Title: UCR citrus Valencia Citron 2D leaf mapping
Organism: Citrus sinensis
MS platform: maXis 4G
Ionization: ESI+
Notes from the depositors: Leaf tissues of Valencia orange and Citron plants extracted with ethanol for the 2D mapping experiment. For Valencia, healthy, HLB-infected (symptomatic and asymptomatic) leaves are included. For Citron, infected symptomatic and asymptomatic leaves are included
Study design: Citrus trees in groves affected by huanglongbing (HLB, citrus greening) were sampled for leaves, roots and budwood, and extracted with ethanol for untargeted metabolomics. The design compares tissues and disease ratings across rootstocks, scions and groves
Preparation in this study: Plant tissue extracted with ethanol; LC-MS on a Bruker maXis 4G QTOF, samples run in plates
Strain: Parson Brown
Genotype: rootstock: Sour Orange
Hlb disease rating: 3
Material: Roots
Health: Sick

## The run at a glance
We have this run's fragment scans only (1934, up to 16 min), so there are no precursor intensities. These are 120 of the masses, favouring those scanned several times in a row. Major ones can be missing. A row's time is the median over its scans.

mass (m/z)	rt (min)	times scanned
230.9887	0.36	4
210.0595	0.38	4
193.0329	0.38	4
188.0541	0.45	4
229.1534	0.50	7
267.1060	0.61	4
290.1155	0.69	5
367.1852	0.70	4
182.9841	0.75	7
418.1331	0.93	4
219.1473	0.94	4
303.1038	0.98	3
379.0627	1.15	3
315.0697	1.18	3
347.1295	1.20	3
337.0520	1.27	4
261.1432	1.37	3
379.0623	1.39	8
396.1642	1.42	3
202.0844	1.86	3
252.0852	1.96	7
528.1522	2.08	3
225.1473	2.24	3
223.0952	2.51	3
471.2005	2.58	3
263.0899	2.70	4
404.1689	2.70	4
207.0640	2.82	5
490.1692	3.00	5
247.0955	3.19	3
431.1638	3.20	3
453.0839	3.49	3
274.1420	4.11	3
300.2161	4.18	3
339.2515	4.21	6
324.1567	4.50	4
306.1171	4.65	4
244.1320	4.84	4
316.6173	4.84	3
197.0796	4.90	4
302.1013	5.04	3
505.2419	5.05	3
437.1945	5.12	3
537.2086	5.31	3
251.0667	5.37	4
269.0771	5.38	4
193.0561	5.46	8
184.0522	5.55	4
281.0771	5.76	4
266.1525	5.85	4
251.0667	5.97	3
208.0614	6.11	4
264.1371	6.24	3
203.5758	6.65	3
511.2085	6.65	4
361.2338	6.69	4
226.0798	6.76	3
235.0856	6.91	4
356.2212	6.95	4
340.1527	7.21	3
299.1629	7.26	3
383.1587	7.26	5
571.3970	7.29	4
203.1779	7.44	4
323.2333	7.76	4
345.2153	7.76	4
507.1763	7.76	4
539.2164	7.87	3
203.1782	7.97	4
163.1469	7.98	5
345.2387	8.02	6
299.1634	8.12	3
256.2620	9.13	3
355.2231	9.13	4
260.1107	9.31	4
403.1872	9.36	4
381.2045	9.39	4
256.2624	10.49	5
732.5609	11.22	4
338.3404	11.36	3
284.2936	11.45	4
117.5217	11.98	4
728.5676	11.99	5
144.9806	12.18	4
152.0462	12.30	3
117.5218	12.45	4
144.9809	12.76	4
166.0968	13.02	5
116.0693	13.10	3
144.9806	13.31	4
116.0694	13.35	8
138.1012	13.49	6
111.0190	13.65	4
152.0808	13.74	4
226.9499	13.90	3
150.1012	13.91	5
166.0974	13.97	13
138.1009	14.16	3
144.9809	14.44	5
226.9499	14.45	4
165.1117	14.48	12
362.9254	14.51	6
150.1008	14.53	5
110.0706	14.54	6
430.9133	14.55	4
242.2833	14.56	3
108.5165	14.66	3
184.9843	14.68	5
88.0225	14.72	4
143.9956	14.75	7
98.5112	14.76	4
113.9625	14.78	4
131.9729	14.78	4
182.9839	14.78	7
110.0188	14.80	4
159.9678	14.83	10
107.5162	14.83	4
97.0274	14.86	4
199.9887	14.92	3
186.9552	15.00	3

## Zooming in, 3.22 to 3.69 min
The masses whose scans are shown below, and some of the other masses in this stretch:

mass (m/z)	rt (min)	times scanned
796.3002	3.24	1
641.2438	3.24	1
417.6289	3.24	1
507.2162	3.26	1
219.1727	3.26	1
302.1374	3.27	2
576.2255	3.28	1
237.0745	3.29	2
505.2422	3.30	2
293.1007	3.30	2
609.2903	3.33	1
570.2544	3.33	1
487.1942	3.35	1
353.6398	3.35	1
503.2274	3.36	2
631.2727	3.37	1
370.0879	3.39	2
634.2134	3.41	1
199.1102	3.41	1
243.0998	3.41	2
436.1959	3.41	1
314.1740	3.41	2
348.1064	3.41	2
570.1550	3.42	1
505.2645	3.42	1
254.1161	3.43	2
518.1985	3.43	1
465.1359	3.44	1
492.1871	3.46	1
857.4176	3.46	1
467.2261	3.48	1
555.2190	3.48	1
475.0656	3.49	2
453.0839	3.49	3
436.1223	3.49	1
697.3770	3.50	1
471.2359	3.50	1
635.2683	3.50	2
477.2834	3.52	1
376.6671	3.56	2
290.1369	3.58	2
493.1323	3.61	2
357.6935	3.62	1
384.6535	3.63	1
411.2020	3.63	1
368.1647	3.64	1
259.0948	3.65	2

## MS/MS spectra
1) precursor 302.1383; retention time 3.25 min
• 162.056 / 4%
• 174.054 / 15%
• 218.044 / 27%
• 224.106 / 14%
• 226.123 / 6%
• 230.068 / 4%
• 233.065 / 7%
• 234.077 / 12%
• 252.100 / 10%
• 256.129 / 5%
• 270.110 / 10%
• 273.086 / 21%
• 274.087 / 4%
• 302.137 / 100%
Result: C17H20NO4+; most likely C17H19NO4 as [M+H]+. No structure assigned.
Assigned peaks: 302.137 C17H20NO4+ (precursor); 270.110 C16H16NO3+; 252.100 C16H14NO2+; 233.065 C12H11NO4+•; 226.123 C15H16NO+; 224.106 C15H14NO+; 218.044 C11H8NO4+; 174.054 C10H8NO2+

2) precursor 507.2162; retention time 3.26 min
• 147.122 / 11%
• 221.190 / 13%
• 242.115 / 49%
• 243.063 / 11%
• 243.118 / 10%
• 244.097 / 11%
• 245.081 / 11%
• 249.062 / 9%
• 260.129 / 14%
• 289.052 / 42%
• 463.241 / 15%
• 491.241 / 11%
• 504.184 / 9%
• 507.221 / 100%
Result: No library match. Formula: undetermined. Small ions: 147.122 C5H15N4O+.

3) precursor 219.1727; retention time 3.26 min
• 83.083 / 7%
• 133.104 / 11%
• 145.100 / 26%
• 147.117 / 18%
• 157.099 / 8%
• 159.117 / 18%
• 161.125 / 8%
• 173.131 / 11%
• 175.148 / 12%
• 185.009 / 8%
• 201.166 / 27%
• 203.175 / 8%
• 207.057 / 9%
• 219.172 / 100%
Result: The ion is C15H23O+.

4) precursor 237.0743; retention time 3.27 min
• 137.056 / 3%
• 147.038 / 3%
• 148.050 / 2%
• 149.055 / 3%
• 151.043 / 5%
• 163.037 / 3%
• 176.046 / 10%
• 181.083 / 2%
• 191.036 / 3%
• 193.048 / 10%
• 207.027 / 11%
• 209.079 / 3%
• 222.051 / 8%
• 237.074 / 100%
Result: C12H13O5+; most likely C12H12O5 as [M+H]+. No structure assigned.
Assigned peaks: 237.074 C12H13O5+ (precursor); 222.051 C11H10O5+•; 209.079 C11H13O4+; 207.027 C10H7O5+; 193.048 C10H9O4+; 176.046 C10H8O3+•; 163.037 C9H7O3+; 148.050 C9H8O2+•

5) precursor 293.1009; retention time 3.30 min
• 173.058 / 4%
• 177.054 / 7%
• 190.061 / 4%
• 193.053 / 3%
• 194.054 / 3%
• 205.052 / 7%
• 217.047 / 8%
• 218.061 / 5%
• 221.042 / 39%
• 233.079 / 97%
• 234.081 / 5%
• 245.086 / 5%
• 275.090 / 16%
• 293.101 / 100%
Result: C15H17O6+; most likely C15H16O6 as [M+H]+. No structure assigned.
Candidates for C15H16O6 [M+H]+, with the chance of each: Grandmarin, COc1cc2c(c3oc(=O)ccc13)C(O)C(O)C(C)(C)O2: 0.32; none of these: 0.68
Assigned peaks: 293.101 C15H17O6+ (precursor); 275.090 C15H15O5+; 233.079 C13H13O4+; 221.042 C11H9O5+; 217.047 C12H9O4+; 177.054 C10H9O3+; 173.058 C11H9O2+

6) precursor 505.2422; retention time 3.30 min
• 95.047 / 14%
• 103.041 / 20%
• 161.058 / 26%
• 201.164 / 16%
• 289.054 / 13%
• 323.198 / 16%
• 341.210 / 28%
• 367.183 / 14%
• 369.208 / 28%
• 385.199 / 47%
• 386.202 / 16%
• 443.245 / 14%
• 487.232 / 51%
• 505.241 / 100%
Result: The ion is C27H37O9+.
Assigned peaks: 505.241 C27H37O9+ (precursor); 487.232 C27H35O8+; 385.199 C23H29O5+; 341.210 C22H29O3+; 323.198 C22H27O2+; 289.054 C11H13O9+; 201.164 C15H21+; 161.058 C10H9O2+

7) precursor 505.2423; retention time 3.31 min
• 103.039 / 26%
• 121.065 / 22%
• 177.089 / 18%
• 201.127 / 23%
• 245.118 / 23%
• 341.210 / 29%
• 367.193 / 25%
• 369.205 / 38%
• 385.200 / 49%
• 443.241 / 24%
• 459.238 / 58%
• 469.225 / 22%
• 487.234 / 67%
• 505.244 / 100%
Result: The ion is C27H37O9+.
Assigned peaks: 505.244 C27H37O9+ (precursor); 443.241 C26H35O6+; 385.200 C23H29O5+; 369.205 C23H29O4+; 367.193 C16H31O9+; 341.210 C22H29O3+; 201.127 C14H17O+; 177.089 C11H13O2+; 121.065 C8H9O+; 103.039 C4H7O3+

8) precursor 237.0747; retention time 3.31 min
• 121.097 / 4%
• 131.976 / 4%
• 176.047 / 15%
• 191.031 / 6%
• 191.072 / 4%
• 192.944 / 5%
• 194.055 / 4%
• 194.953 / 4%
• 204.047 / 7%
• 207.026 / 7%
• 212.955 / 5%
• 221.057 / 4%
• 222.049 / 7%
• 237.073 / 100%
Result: C12H13O5+; most likely C12H12O5 as [M+H]+. No structure assigned.

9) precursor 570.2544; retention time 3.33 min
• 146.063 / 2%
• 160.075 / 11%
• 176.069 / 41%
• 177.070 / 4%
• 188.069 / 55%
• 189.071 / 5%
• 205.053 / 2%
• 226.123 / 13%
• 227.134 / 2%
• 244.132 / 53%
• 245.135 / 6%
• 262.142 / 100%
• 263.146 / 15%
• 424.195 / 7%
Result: C27H40NO12+; most likely C27H39NO12 as [M+H]+. No structure assigned.
Assigned peaks: 424.195 C21H30NO8+; 262.142 C15H20NO3+; 244.132 C15H18NO2+; 226.123 C15H16NO+; 188.069 C11H10NO2+; 176.069 C10H10NO2+; 160.075 C10H10NO+

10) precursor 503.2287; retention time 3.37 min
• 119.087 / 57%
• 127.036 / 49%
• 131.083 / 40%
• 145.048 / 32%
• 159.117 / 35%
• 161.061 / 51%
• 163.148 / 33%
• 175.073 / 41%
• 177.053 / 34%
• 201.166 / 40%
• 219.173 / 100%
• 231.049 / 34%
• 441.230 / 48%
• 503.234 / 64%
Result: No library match. Formula: undetermined. Small ions: 163.148 C12H19+, 159.117 C12H15+.

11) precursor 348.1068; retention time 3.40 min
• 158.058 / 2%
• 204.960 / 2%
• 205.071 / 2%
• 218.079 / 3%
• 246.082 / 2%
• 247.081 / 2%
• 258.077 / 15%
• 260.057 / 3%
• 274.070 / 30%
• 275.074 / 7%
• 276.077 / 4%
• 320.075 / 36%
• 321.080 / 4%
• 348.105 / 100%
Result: Best ion formula, uncertain: C17H18NO7+. This ion alone may not settle the call.
Assigned peaks: 348.105 C17H18NO7+ (precursor); 320.075 C15H14NO7+; 274.070 C14H12NO5+; 218.079 C12H12NO3+; 158.058 C10H8NO+

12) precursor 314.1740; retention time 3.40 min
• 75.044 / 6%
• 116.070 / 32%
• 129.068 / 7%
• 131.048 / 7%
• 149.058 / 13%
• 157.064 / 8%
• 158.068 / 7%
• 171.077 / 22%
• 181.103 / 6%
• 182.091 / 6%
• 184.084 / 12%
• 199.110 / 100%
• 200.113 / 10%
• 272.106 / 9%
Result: The ion is C19H24NO3+.
Assigned peaks: 199.110 C14H15O+; 157.064 C11H9O+; 149.058 C9H9O2+; 131.048 C9H7O+; 129.068 C10H9+; 116.070 C5H10NO2+; 75.044 C3H7O2+

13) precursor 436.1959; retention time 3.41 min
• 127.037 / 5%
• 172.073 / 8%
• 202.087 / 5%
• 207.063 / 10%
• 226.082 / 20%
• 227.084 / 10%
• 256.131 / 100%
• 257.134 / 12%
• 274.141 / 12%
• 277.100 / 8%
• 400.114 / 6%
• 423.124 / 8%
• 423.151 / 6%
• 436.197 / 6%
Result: Best ion formula, uncertain: C22H30NO8+.
Assigned peaks: 274.141 C16H20NO3+; 256.131 C16H18NO2+; 227.084 C18H11+; 226.082 C11H14O5+•; 207.063 C11H11O4+; 172.073 C11H10NO+; 127.037 C6H7O3+

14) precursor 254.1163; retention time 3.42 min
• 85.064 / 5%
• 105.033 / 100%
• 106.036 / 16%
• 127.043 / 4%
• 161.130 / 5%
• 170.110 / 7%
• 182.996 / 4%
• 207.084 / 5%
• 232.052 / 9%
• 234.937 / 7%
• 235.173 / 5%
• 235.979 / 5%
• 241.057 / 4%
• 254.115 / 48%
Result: Best ion formula, uncertain: C16H16NO2+.
Assigned peaks: 254.115 C16H16NO2+ (precursor); 105.033 C7H5O+; 85.064 C5H9O+

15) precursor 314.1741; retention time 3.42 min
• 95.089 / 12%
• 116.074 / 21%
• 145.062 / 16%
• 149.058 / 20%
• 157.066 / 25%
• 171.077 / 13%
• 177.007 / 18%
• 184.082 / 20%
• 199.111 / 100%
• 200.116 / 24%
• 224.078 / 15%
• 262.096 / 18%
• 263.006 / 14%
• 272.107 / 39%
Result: Best ion formula, uncertain: C19H24NO3+. Some main peaks are unassigned, so the spectrum may be mixed.

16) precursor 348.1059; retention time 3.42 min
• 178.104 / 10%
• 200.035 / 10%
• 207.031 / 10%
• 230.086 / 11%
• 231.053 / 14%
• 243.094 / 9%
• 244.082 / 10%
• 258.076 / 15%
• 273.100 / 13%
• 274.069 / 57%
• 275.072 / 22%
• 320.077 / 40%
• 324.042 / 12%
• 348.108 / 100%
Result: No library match. Formula: undetermined.

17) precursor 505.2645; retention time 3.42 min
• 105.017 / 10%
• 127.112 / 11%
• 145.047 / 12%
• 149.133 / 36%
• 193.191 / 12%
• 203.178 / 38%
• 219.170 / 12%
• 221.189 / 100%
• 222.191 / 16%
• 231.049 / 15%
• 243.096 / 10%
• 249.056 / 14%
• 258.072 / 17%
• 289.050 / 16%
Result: C24H41O11+; most likely C24H40O11 as [M+H]+. No structure assigned. This scan alone may not settle the call.
Assigned peaks: 258.072 C11H14O7+•; 231.049 C9H11O7+; 221.189 C15H25O+; 203.178 C15H23+; 149.133 C11H17+; 105.017 C3H5O4+

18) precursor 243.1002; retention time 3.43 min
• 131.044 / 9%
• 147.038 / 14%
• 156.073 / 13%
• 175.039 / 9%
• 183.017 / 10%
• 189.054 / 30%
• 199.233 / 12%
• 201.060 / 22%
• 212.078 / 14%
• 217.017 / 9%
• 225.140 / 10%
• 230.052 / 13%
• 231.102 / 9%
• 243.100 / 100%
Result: Best ion formula, uncertain: C15H15O3+.

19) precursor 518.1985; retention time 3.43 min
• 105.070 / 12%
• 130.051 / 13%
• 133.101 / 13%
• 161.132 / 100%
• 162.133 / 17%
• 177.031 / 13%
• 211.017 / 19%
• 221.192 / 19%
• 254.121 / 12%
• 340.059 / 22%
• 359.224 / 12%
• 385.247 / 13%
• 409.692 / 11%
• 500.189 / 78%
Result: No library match. Formula: undetermined. Precursor loses H2O to 500.189. Small ions: 161.132 C12H17+, 133.101 C10H13+, 105.070 C8H9+.

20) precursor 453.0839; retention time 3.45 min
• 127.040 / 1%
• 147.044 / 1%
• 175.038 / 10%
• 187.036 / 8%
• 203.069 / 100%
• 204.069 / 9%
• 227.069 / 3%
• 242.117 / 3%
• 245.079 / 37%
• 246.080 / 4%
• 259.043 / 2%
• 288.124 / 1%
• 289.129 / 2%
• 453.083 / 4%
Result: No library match. Tentative formulas, best first: C21H22KN2O5S+, score 0.12.

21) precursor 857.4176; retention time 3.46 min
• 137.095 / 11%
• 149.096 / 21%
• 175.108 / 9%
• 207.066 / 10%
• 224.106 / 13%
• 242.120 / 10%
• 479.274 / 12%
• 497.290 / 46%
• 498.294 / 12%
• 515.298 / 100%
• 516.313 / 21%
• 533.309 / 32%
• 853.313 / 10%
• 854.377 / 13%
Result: Best ion formula, uncertain: C42H65O18+. This scan alone may not settle the call.
Assigned peaks: 533.309 C30H45O8+; 515.298 C30H43O7+; 479.274 C30H39O5+; 149.096 C10H13O+; 137.095 C9H13O+

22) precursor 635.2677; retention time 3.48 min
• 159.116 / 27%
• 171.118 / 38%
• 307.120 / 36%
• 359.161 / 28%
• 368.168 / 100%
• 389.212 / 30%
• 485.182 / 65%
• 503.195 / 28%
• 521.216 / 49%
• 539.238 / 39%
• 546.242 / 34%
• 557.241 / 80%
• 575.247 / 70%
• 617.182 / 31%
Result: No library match. Formula: undetermined. Precursor loses C2H4O2 to 575.247. Small ions: 159.116 C12H15+.

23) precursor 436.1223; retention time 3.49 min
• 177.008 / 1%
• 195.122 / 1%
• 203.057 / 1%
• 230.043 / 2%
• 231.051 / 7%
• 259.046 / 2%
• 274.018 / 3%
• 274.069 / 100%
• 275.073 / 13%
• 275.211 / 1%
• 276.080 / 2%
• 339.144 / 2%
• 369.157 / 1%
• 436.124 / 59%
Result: C20H22NO10+; most likely C20H21NO10 as [M+H]+. No structure assigned.
Assigned peaks: 436.124 C20H22NO10+ (precursor); 274.069 C14H12NO5+

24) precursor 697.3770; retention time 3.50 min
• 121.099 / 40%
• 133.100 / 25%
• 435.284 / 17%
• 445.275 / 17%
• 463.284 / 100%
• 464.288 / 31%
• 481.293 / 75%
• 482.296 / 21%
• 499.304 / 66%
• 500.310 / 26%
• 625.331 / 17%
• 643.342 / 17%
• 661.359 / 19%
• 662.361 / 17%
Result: C36H57O13+; most likely C36H56O13 as [M+H]+. No structure assigned.
Assigned peaks: 662.361 C36H54O11+•; 643.342 C36H51O10+; 625.331 C36H49O9+; 463.284 C23H43O9+; 445.275 C23H41O8+; 133.100 C10H13+; 121.099 C9H13+

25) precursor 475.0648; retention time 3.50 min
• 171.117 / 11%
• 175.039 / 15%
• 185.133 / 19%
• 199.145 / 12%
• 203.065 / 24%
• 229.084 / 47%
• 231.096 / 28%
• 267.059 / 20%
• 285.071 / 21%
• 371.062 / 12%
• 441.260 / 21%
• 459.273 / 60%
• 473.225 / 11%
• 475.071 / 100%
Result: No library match. Formula: undetermined.

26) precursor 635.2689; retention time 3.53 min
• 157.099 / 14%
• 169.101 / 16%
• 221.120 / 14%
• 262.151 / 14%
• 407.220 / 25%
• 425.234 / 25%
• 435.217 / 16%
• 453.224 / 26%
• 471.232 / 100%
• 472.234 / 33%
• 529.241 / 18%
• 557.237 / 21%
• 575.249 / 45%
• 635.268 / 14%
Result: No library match. Formula: undetermined. Precursor loses C2H4O2 to 575.249. Small ions: 169.101 C13H13+.

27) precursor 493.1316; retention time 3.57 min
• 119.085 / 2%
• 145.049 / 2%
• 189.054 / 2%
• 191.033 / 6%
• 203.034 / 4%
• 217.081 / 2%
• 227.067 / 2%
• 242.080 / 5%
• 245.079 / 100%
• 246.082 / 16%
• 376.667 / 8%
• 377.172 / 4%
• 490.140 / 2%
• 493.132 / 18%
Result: Best ion formula, uncertain: C23H25O12+. This scan alone may not settle the call.
Assigned peaks: 493.132 C23H25O12+ (precursor); 245.079 C14H13O4+; 191.033 C10H7O4+

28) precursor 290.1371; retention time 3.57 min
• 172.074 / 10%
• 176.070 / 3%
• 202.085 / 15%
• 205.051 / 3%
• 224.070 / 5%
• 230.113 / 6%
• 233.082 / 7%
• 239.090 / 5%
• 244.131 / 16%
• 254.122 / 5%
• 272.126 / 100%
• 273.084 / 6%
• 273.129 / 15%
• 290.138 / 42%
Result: C16H20NO4+; most likely C16H19NO4 as [M+H]+. No structure assigned.
Candidates for C16H19NO4 [M+H]+, with the chance of each: COc1c(CC(=O)C(C)(C)O)c(=O)n(C)c2ccccc12 (in silico): 0.16; none of these: 0.84
Assigned peaks: 290.138 C16H20NO4+ (precursor); 272.126 C16H18NO3+; 244.131 C15H18NO2+; 224.070 C14H10NO2+; 202.085 C12H12NO2+; 172.074 C11H10NO+

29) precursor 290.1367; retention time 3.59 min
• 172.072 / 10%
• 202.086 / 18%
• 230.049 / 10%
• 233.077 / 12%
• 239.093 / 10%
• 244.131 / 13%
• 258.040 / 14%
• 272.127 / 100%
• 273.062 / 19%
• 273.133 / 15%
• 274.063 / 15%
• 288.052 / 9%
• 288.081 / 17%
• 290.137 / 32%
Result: C16H20NO4+; most likely C16H19NO4 as [M+H]+. No structure assigned.
Assigned peaks: 290.137 C16H20NO4+ (precursor); 272.127 C16H18NO3+; 244.131 C15H18NO2+; 239.093 C15H13NO2+•; 202.086 C12H12NO2+

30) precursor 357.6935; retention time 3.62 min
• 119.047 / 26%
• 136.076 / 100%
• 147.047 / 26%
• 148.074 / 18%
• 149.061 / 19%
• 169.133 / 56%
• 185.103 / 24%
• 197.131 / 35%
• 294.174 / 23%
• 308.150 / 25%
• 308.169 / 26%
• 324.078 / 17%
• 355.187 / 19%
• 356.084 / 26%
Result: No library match. Formula: undetermined. Small ions: 136.076 C8H10NO+. Commonly read as 136.076 (tyrosine immonium), though other structures fit.

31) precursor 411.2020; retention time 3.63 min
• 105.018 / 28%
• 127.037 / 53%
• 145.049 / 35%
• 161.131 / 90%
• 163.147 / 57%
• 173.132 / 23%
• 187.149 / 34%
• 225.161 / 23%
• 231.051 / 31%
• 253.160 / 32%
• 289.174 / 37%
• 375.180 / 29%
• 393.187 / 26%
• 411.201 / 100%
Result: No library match. Formula: undetermined. Precursor loses 2 H2O to 375.180. Small ions: 173.132 C13H17+, 163.147 C12H19+, 161.131 C12H17+, 105.018 C3H5O4+.

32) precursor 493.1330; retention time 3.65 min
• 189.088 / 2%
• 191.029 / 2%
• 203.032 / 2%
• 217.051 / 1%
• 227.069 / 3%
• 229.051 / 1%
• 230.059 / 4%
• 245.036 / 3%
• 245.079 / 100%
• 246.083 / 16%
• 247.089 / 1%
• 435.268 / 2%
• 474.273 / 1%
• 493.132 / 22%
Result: Best ion formula, uncertain: C23H25O12+. This ion alone may not settle the call.
Assigned peaks: 493.132 C23H25O12+ (precursor); 245.079 C14H13O4+

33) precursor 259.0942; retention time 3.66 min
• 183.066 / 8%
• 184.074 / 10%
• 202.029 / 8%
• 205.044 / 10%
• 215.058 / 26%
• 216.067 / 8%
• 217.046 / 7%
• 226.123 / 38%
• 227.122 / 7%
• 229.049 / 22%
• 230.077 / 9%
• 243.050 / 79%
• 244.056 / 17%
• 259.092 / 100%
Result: The ion is C15H15O4+. This scan alone may not settle the call.

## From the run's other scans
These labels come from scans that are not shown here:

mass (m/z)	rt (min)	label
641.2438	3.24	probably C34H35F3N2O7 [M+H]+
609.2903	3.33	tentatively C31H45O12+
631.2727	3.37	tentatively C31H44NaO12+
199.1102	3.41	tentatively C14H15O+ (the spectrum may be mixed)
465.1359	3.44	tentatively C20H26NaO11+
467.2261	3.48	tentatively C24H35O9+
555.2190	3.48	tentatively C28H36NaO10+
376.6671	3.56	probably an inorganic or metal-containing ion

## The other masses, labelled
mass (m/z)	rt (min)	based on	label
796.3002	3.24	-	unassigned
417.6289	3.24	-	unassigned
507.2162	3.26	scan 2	unassigned
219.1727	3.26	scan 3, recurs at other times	probably C15H23O+ (perhaps background, or a peak's tail)
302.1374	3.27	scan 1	probably C17H19NO4 [M+H]+
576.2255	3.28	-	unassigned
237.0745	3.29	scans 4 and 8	probably C12H12O5 [M+H]+
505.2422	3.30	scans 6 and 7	C27H37O9+
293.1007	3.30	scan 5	probably C15H16O6 [M+H]+
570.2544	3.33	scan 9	probably C27H39NO12 [M+H]+
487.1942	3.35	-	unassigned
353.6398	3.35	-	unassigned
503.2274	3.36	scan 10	unassigned
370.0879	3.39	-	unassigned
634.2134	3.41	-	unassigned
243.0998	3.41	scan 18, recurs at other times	tentatively C15H15O3+ (perhaps background, or a peak's tail)
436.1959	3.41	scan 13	tentatively C22H30NO8+
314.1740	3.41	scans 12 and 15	C19H24NO3+
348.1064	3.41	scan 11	tentatively C17H18NO7+
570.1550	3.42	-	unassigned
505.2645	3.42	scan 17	probably C24H40O11 [M+H]+
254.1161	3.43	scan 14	tentatively C16H16NO2+
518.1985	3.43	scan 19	unassigned
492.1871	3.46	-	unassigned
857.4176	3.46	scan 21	tentatively C42H65O18+
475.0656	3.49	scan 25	unassigned
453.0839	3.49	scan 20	unassigned
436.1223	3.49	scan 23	probably C20H21NO10 [M+H]+
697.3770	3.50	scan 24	probably C36H56O13 [M+H]+
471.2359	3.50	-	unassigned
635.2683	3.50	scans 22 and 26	unassigned
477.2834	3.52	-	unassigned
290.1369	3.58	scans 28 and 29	probably C16H19NO4 [M+H]+
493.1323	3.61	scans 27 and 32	tentatively C23H25O12+
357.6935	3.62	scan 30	unassigned
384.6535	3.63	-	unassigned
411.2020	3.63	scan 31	unassigned
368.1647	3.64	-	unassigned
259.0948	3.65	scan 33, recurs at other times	probably C15H15O4+ (perhaps background, or a peak's tail)